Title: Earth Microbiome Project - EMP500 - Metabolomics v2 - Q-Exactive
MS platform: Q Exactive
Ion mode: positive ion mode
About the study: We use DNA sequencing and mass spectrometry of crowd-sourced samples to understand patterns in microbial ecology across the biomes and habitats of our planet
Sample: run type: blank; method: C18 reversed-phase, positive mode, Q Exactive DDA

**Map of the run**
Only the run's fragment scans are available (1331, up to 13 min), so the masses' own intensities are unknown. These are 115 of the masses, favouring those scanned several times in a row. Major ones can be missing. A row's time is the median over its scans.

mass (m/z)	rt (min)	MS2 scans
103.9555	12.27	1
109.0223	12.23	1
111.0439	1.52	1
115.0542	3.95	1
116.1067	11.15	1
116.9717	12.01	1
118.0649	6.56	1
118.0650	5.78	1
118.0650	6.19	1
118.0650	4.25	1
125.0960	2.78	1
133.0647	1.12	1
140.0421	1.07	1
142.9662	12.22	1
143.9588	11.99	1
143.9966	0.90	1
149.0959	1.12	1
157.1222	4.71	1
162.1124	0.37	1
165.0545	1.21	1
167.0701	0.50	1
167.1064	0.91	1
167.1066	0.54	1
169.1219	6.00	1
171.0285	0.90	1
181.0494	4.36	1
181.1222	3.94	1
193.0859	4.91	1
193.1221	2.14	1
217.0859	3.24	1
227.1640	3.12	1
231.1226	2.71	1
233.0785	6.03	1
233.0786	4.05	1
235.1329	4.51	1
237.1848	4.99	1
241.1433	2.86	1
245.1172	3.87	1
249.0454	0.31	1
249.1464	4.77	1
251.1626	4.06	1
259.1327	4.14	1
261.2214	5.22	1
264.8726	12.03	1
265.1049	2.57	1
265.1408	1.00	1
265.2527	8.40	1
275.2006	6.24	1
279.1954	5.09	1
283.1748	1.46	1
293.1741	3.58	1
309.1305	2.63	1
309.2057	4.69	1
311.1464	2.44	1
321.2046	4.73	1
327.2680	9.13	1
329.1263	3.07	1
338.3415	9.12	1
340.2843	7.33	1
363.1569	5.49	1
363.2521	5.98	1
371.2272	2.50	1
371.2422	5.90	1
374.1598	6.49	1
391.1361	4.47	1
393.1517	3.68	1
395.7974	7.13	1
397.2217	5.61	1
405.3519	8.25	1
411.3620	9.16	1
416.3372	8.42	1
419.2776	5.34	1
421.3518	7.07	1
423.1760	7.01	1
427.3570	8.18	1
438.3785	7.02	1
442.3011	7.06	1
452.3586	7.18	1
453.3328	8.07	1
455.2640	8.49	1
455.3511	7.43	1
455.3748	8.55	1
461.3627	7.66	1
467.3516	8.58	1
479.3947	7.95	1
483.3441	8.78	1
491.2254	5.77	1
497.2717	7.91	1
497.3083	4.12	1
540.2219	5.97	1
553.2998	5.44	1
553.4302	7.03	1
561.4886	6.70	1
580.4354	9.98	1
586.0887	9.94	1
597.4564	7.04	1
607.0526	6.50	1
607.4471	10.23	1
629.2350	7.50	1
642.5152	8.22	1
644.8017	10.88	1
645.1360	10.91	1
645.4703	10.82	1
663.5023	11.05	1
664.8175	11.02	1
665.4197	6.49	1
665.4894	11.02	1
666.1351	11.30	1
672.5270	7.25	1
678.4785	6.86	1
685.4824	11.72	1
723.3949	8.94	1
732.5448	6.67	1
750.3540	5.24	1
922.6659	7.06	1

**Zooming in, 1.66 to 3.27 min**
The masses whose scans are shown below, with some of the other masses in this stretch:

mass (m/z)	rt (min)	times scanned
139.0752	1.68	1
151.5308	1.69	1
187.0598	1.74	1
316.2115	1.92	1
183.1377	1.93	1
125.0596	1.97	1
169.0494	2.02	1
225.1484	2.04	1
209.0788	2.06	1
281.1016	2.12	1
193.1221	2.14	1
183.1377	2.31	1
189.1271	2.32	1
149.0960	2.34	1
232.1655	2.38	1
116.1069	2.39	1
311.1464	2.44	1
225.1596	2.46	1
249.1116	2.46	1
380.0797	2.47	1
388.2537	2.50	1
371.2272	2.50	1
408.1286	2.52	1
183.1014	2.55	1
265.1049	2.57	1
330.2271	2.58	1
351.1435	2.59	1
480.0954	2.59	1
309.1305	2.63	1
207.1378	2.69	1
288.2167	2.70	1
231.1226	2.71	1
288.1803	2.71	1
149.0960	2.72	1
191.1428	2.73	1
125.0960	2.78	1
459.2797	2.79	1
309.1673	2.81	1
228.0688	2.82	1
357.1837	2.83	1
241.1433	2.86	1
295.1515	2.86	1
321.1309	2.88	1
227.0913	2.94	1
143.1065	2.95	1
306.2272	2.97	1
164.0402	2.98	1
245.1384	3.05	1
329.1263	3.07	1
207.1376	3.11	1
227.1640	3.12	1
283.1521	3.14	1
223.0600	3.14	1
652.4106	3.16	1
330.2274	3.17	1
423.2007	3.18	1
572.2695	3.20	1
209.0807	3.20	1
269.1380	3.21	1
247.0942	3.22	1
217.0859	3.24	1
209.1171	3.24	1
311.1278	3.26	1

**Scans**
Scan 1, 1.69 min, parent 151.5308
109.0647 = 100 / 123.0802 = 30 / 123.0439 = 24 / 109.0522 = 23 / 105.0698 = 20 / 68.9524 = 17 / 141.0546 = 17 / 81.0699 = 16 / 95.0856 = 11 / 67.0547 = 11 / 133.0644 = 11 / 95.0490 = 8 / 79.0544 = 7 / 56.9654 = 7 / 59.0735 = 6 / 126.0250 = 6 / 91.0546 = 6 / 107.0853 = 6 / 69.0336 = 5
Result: Not annotated.

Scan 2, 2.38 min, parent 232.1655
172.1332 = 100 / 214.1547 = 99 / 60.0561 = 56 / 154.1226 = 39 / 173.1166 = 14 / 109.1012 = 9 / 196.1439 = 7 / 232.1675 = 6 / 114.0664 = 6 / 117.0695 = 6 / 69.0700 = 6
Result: Likely formula C10H21N3O3 ([M+H]+, ion C10H22N3O3+).
Assigned peaks: 69.0700 C5H9+; 109.1012 C8H13+; 114.0664 C4H8N3O+; 117.0695 C9H9+; 154.1226 C9H16NO+ (loss of CH6N2O2); 172.1332 C9H18NO2+ (loss of CH4N2O); 173.1166 C9H17O3+ (loss of CH5N3); 196.1439 C10H18N3O+ (loss of 2 H2O); 214.1547 C10H20N3O2+ (loss of H2O); 232.1675 precursor

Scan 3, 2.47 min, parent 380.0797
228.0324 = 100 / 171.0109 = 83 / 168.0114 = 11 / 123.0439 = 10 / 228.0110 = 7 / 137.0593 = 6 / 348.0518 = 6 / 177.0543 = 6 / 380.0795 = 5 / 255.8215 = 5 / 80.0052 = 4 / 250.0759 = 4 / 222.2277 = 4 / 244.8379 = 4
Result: Ranked ion formulas (unconfirmed): C17H18NO7S+ 0.66. The first would be C17H17NO7S as [M+H]+. Assuming C17H18NO7S+: assigned product ions: 228.0324 C9H10NO4S+, 177.0543 C10H9O3+, 171.0109 C7H7O3S+, 168.0114 C7H6NO2S+, 137.0593 C8H9O2+, 123.0439 C7H7O2+.

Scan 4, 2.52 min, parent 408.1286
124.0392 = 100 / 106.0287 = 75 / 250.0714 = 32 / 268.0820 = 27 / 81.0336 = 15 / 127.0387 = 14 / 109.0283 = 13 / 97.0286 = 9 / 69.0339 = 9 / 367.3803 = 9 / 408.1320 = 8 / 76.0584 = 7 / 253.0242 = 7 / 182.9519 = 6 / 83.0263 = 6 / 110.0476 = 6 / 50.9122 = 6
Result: Likely formula C19H21NO9 ([M+H]+, ion C19H22NO9+). Class: Organooxygen compounds.
Assigned peaks: 69.0339 C4H5O+; 81.0336 C5H5O+; 97.0286 C5H5O2+; 106.0287 C6H4NO+; 109.0283 C6H5O2+; 124.0392 C6H6NO2+; 127.0387 C6H7O3+; 250.0714 C12H12NO5+; 268.0820 C12H14NO6+; 408.1320 precursor
Structure candidates for C19H21NO9 [M+H]+, most likely first: COc1cc(O)ccc1OC1OC(COC(=O)c2cccnc2)C(O)C(O)C1O (in silico), p=0.10; COc1cc(OC2OC(COC(=O)c3cccnc3)C(O)C(O)C2O)ccc1O (in silico), p=0.04; other, p=0.86

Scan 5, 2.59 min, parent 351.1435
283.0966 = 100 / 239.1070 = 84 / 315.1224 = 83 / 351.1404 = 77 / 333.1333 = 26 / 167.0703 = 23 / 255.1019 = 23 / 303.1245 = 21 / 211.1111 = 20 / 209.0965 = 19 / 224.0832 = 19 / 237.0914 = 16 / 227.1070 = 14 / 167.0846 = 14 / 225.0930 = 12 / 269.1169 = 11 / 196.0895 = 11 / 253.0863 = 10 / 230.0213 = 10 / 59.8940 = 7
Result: C18H23O7+ fits the precursor's mass; [M+H]+ of C18H22O7. Structure not assigned.
Assigned peaks: 167.0703 C9H11O3+; 167.0846 C13H11+; 209.0965 C15H13O+; 211.1111 C15H15O+; 224.0832 C15H12O2+•; 227.1070 C15H15O2+; 237.0914 C16H13O2+; 239.1070 C16H15O2+; 253.0863 C16H13O3+; 255.1019 C16H15O3+; 269.1169 C17H17O3+; 283.0966 C17H15O4+; 315.1224 C18H19O5+ (loss of 2 H2O); 333.1333 C18H21O6+ (loss of H2O); 351.1404 precursor

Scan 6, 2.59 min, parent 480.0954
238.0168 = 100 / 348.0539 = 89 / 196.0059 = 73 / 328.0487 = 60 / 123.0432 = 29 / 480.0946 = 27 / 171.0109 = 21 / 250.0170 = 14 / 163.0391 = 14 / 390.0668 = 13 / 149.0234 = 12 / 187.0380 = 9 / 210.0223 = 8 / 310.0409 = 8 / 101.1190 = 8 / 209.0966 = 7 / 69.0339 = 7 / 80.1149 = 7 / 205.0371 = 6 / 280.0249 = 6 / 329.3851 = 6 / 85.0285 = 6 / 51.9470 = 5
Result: Neutral losses: C5H8O4 to 348.0539. Fragments with one fitting formula: 85.0285 C4H5O2+, 69.0339 C4H5O+.

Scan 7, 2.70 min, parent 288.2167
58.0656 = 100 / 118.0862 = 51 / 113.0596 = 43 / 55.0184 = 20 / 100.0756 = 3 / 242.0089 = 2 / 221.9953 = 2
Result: Ion formula C15H30NO4+; adduct and structure open.
Assigned peaks: 55.0184 C3H3O+; 58.0656 C3H8N+; 113.0596 C6H9O2+; 118.0862 C5H12NO2+

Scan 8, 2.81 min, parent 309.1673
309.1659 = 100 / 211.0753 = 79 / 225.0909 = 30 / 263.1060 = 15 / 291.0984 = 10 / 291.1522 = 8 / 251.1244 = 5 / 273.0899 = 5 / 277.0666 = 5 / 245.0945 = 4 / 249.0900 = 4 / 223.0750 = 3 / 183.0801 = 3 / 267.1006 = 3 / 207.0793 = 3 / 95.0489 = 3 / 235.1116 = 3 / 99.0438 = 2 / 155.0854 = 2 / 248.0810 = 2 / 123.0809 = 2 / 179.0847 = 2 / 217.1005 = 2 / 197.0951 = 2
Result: Tentative composition C15H26NaO5+. This scan alone may not settle the call. Some main peaks are unassigned, so the spectrum may be mixed.

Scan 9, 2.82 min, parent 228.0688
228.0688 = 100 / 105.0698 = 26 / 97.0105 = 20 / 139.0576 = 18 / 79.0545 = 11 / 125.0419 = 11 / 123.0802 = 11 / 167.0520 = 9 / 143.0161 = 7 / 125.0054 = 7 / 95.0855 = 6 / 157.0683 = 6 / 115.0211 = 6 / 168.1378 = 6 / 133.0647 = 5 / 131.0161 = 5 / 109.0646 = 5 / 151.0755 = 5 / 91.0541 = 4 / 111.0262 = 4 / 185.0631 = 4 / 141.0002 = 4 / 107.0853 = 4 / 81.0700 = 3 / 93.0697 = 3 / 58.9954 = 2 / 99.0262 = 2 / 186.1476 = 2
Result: Tentative composition C10H14NO3S+.
Assigned peaks: 58.9954 C2H3S+; 79.0545 C6H7+; 81.0700 C6H9+; 91.0541 C7H7+; 93.0697 C7H9+; 95.0855 C7H11+; 97.0105 C5H5S+; 99.0262 C5H7S+; 105.0698 C8H9+; 107.0853 C8H11+; 109.0646 C7H9O+; 111.0262 C6H7S+; 115.0211 C5H7OS+; 123.0802 C8H11O+; 125.0054 C6H5OS+; 125.0419 C7H9S+; 131.0161 C5H7O2S+ (loss of C5H7NO); 133.0647 C9H9O+ (loss of CH5NO2S); 139.0576 C8H11S+ (loss of C2H3NO3); 141.0002 C6H5O2S+ (loss of C4H9NO); 143.0161 C6H7O2S+ (loss of C4H7NO); 151.0755 C9H11O2+ (loss of CH3NOS); 157.0683 C8H13OS+ (loss of C2HNO2); 167.0520 C9H11OS+ (loss of CH3NO2); 185.0631 C9H13O2S+ (loss of HNCO); 228.0688 precursor

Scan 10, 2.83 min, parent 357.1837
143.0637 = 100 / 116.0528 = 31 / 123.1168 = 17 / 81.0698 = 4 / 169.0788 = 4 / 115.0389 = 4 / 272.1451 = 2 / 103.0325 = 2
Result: Tentative composition C17H29N2O4S+. Another ion of the same compound would help confirm this.
Assigned peaks: 81.0698 C6H9+; 116.0528 C5H10NS+; 123.1168 C9H15+; 143.0637 C6H11N2S+

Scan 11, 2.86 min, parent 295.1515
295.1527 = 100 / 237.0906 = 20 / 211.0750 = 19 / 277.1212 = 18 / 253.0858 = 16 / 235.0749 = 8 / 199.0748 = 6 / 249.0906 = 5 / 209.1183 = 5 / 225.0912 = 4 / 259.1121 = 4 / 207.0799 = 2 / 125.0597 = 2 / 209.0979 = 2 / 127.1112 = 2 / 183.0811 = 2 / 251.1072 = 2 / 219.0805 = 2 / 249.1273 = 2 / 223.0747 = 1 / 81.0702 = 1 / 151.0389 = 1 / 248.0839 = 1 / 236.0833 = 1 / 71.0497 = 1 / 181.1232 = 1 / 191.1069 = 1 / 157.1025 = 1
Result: Fragments with one fitting formula: 127.1112 C8H15O+, 125.0597 C7H9O2+, 81.0702 C6H9+.

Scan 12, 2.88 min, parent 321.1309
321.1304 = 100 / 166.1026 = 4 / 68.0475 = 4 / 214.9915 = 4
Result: Tentative composition C15H22NaO6+. This scan alone may not settle the call.

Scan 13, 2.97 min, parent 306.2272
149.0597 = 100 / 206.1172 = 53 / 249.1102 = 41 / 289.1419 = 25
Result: Tentative composition C15H32NO5+. Another ion of the same compound would help confirm this.

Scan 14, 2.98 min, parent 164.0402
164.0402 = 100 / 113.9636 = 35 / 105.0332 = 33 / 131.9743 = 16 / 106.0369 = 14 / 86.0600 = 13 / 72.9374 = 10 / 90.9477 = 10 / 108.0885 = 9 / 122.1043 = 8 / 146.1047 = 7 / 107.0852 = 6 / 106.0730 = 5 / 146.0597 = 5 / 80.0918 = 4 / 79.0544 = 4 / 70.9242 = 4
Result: Unassigned.

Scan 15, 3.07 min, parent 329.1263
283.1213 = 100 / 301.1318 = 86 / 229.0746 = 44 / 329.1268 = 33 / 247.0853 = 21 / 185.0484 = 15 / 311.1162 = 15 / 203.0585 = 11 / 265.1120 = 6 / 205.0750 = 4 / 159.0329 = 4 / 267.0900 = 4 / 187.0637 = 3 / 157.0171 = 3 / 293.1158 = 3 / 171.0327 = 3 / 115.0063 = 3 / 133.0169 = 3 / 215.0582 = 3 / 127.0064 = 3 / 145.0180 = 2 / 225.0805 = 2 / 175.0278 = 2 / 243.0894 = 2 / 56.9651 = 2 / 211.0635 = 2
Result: Likely metal adduct ion.

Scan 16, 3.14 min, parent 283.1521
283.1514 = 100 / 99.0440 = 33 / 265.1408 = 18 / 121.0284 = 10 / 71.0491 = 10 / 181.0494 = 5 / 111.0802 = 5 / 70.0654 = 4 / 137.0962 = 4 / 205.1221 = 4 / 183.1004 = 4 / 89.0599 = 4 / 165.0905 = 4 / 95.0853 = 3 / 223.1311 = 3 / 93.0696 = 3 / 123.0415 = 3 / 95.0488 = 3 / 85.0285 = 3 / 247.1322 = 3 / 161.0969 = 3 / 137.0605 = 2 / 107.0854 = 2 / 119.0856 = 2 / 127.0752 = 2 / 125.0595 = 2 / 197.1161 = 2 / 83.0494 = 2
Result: Neutral losses: H2O to 265.1408, C2H4O2 to 223.1311. Fragments with one fitting formula: 137.0962 C9H13O+, 127.0752 C7H11O2+, 125.0595 C7H9O2+, 119.0856 C9H11+, 111.0802 C7H11O+, 107.0854 C8H11+, 99.0440 C5H7O2+, 95.0853 C7H11+, 95.0488 C6H7O+, 93.0696 C7H9+, 89.0599 C4H9O2+, 85.0285 C4H5O2+, 83.0494 C5H7O+, 71.0491 C4H7O+, 70.0654 C4H8N+.

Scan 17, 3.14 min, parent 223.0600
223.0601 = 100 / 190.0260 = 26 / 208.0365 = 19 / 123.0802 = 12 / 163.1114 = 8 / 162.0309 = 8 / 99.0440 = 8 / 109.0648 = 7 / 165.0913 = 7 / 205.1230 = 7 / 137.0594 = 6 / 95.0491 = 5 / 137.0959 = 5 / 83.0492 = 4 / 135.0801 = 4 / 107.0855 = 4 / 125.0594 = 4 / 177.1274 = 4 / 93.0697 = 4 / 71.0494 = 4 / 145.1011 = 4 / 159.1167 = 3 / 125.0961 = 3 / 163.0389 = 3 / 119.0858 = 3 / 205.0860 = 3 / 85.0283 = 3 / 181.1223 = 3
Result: Likely formula C11H10O5 ([M+H]+, ion C11H11O5+).
Assigned peaks: 71.0494 C4H7O+; 83.0492 C5H7O+; 85.0283 C4H5O2+; 93.0697 C7H9+; 95.0491 C6H7O+; 99.0440 C5H7O2+; 107.0855 C8H11+; 109.0648 C7H9O+; 123.0802 C8H11O+ (loss of C3O4); 125.0594 C7H9O2+ (loss of C4H2O3); 135.0801 C9H11O+ (loss of C2O4); 137.0594 C8H9O2+ (loss of C3H2O3); 162.0309 C9H6O3+•; 163.0389 C9H7O3+ (loss of C2H4O2); 190.0260 C10H6O4+•; 208.0365 C10H8O5+•; 223.0601 precursor
Structure candidates for C11H10O5 [M+H]+, most likely first: Fraxidin, COc1cc2ccc(=O)oc2c(O)c1OC, p=0.06; Isofraxidin, COc1cc2ccc(=O)oc2c(OC)c1O, p=0.05; 6-hydroxy-7,8-dimethoxycoumarin, COc1c(O)cc2ccc(=O)oc2c1OC, p=0.03; other, p=0.86

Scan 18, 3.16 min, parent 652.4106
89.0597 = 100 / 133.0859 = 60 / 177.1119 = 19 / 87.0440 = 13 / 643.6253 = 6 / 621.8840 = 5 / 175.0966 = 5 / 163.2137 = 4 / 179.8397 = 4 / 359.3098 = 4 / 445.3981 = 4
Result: Likely HO-PEG14-OH, OCCOCCOCCOCCOCCOCCOCCOCCOCCOCCOCCOCCOCCOCCO (C28H58O15, [M+NH4]+). Class: Organooxygen compounds.
Assigned peaks: 87.0440 C4H7O2+; 89.0597 C4H9O2+ (piece *CCOCCO); 133.0859 C6H13O3+ (piece *CCOCCOCCO); 175.0966 C8H15O4+; 177.1119 C8H17O4+ (piece *CCOCCOCCOCCO)
Structure candidates for C28H58O15 [M+NH4]+, most likely first: HO-PEG14-OH, OCCOCCOCCOCCOCCOCCOCCOCCOCCOCCOCCOCCOCCOCCO, p=0.84; other, p=0.16

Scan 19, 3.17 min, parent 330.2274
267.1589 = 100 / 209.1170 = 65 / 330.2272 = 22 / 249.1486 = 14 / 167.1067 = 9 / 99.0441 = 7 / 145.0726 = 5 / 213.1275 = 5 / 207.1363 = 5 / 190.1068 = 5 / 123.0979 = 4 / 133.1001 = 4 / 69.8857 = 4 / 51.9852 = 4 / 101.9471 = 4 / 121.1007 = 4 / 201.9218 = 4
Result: Likely Arteether, CCOC1OC2OC3(C)CCC4C(C)CCC(C1C)C24OO3 (C17H28O5, [M+NH4]+). Class: Prenol lipids.
Assigned peaks: 99.0441 C5H7O2+; 121.1007 C9H13+; 133.1001 C10H13+; 167.1067 C10H15O2+; 190.1068 C8H16NO4+; 213.1275 C15H17O+; 249.1486 C15H21O3+; 267.1589 C15H23O4+ (piece *C1OC2OC3(C)CCC4C(C)CCC(C1C)C24OO3); 330.2272 precursor
Structure candidates for C17H28O5 [M+NH4]+, most likely first: Arteether, CCOC1OC2OC3(C)CCC4C(C)CCC(C1C)C24OO3, p=0.86; other, p=0.14

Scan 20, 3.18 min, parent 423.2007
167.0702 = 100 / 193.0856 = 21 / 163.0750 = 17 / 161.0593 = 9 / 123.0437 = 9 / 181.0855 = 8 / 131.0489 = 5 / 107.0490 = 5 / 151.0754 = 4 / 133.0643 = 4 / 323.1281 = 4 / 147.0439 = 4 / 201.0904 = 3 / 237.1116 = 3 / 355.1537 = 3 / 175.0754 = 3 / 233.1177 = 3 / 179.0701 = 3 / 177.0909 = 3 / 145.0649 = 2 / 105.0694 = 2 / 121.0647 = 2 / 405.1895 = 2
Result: Ion formula C22H31O8+; adduct and structure open. Class: Dibenzylbutane lignans.
Assigned peaks: 107.0490 C7H7O+; 123.0437 C7H7O2+; 131.0489 C9H7O+; 133.0643 C9H9O+; 151.0754 C9H11O2+; 161.0593 C10H9O2+; 163.0750 C10H11O2+; 167.0702 C9H11O3+; 181.0855 C10H13O3+; 193.0856 C11H13O3+; 323.1281 C20H19O4+

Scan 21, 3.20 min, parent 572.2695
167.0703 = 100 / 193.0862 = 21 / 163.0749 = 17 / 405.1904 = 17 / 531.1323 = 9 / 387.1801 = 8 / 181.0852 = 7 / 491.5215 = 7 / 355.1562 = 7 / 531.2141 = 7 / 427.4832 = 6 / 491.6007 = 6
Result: [M+NH4]+ of C27H38O12; a weak lead is Ssioriside, COc1cc(CC(CO)C(COC2OCC(O)C(O)C2O)Cc2cc(OC)c(O)c(OC)c2)cc(OC)c1O or something close to it. Class: Lignan glycosides.
Assigned peaks: 163.0749 C10H11O2+; 167.0703 C9H11O3+; 181.0852 C10H13O3+; 193.0862 C11H13O3+; 405.1904 C22H29O7+
Structure candidates for C27H38O12 [M+NH4]+, most likely first: Ssioriside, COc1cc(CC(CO)C(COC2OCC(O)C(O)C2O)Cc2cc(OC)c(O)c(OC)c2)cc(OC)c1O, p=0.30; other, p=0.70

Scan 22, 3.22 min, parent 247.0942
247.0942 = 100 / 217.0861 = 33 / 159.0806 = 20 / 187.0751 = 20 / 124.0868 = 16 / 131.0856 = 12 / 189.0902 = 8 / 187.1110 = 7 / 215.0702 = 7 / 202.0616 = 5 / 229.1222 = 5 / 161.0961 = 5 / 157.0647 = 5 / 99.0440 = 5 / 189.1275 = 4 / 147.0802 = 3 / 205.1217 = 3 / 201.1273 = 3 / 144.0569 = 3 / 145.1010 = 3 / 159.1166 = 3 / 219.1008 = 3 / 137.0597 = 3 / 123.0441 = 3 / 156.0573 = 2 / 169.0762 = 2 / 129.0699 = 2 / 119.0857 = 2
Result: Ion formula C12H16NaO4+; adduct and structure open. Another ion of the same compound would help confirm this.

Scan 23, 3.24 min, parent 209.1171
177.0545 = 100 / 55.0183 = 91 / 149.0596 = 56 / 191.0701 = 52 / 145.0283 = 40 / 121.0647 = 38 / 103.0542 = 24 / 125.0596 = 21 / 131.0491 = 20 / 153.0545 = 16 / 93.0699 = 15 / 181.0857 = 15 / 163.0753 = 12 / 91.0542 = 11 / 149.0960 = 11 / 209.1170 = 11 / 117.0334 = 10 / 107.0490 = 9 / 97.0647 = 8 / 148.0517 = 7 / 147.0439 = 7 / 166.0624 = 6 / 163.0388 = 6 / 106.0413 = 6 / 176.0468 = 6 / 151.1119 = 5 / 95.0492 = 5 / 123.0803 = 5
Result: Ion formula C12H17O3+; adduct and structure open.
Assigned peaks: 55.0183 C3H3O+; 91.0542 C7H7+; 93.0699 C7H9+; 95.0492 C6H7O+; 97.0647 C6H9O+; 103.0542 C8H7+; 107.0490 C7H7O+; 121.0647 C8H9O+ (loss of C4H8O2); 123.0803 C8H11O+ (loss of C4H6O2); 125.0596 C7H9O2+ (loss of C5H8O); 131.0491 C9H7O+; 147.0439 C9H7O2+; 149.0596 C9H9O2+ (loss of C3H8O); 149.0960 C10H13O+ (loss of C2H4O2); 151.1119 C10H15O+ (loss of C2H2O2); 153.0545 C8H9O3+ (loss of C4H8); 163.0753 C10H11O2+ (loss of C2H6O); 181.0857 C10H13O3+ (loss of C2H4); 209.1170 precursor

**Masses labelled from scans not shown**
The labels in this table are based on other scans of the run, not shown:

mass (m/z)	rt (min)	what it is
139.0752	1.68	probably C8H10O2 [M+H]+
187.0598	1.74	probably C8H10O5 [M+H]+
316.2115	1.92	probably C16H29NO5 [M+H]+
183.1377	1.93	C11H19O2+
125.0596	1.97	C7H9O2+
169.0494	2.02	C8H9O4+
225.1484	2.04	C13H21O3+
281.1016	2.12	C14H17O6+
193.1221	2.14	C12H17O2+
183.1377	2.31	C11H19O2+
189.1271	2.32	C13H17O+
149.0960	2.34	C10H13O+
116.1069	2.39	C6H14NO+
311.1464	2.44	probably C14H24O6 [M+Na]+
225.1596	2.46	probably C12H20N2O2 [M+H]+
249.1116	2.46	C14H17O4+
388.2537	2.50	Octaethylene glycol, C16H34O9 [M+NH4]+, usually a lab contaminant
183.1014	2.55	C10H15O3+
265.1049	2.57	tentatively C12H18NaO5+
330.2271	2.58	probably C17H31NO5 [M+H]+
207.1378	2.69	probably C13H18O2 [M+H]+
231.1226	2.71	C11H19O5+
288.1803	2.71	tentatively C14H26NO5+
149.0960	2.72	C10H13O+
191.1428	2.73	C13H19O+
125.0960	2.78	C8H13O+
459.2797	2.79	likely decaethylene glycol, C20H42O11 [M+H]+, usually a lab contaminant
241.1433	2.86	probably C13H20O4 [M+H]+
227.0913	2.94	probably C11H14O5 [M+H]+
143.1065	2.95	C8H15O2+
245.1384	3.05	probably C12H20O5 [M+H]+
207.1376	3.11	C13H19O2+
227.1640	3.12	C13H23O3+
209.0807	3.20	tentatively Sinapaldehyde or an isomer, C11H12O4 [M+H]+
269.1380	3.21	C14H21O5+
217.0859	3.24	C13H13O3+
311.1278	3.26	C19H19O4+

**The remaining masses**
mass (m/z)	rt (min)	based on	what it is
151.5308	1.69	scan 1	no label
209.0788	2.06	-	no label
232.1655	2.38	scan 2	probably C10H21N3O3 [M+H]+
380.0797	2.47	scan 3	no label
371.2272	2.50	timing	probably [M+H]+ of the molecule that gives 388.2537 (Octaethylene glycol), usually a lab contaminant
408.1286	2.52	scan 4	probably C19H21NO9 [M+H]+
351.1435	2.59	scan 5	probably C18H22O7 [M+H]+
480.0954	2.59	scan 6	no label
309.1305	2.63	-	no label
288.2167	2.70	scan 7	C15H30NO4+
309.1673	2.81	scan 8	tentatively C15H26NaO5+ (the spectrum may be mixed)
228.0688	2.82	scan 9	tentatively C10H14NO3S+
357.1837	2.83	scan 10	tentatively C17H29N2O4S+
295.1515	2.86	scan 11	no label
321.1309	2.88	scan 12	tentatively C15H22NaO6+
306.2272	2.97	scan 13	tentatively C15H32NO5+
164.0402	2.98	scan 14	no label
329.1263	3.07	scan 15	probably a metal adduct ion
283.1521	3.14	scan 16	no label
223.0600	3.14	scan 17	probably C11H10O5 [M+H]+
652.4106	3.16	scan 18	likely HO-PEG14-OH, C28H58O15 [M+NH4]+, usually a lab contaminant
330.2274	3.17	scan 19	likely Arteether, C17H28O5 [M+NH4]+
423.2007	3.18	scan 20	C22H31O8+
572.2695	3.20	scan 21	tentatively Ssioriside or an isomer, C27H38O12 [M+NH4]+
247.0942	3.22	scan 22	probably C12H16NaO4+
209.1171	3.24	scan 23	C12H17O3+

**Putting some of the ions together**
- At 2.50 min, 2 masses probably come from one molecule, Octaethylene glycol (C16H34O9), usually a lab contaminant: 388.2537 [M+NH4]+ and 371.2272 [M+H]+.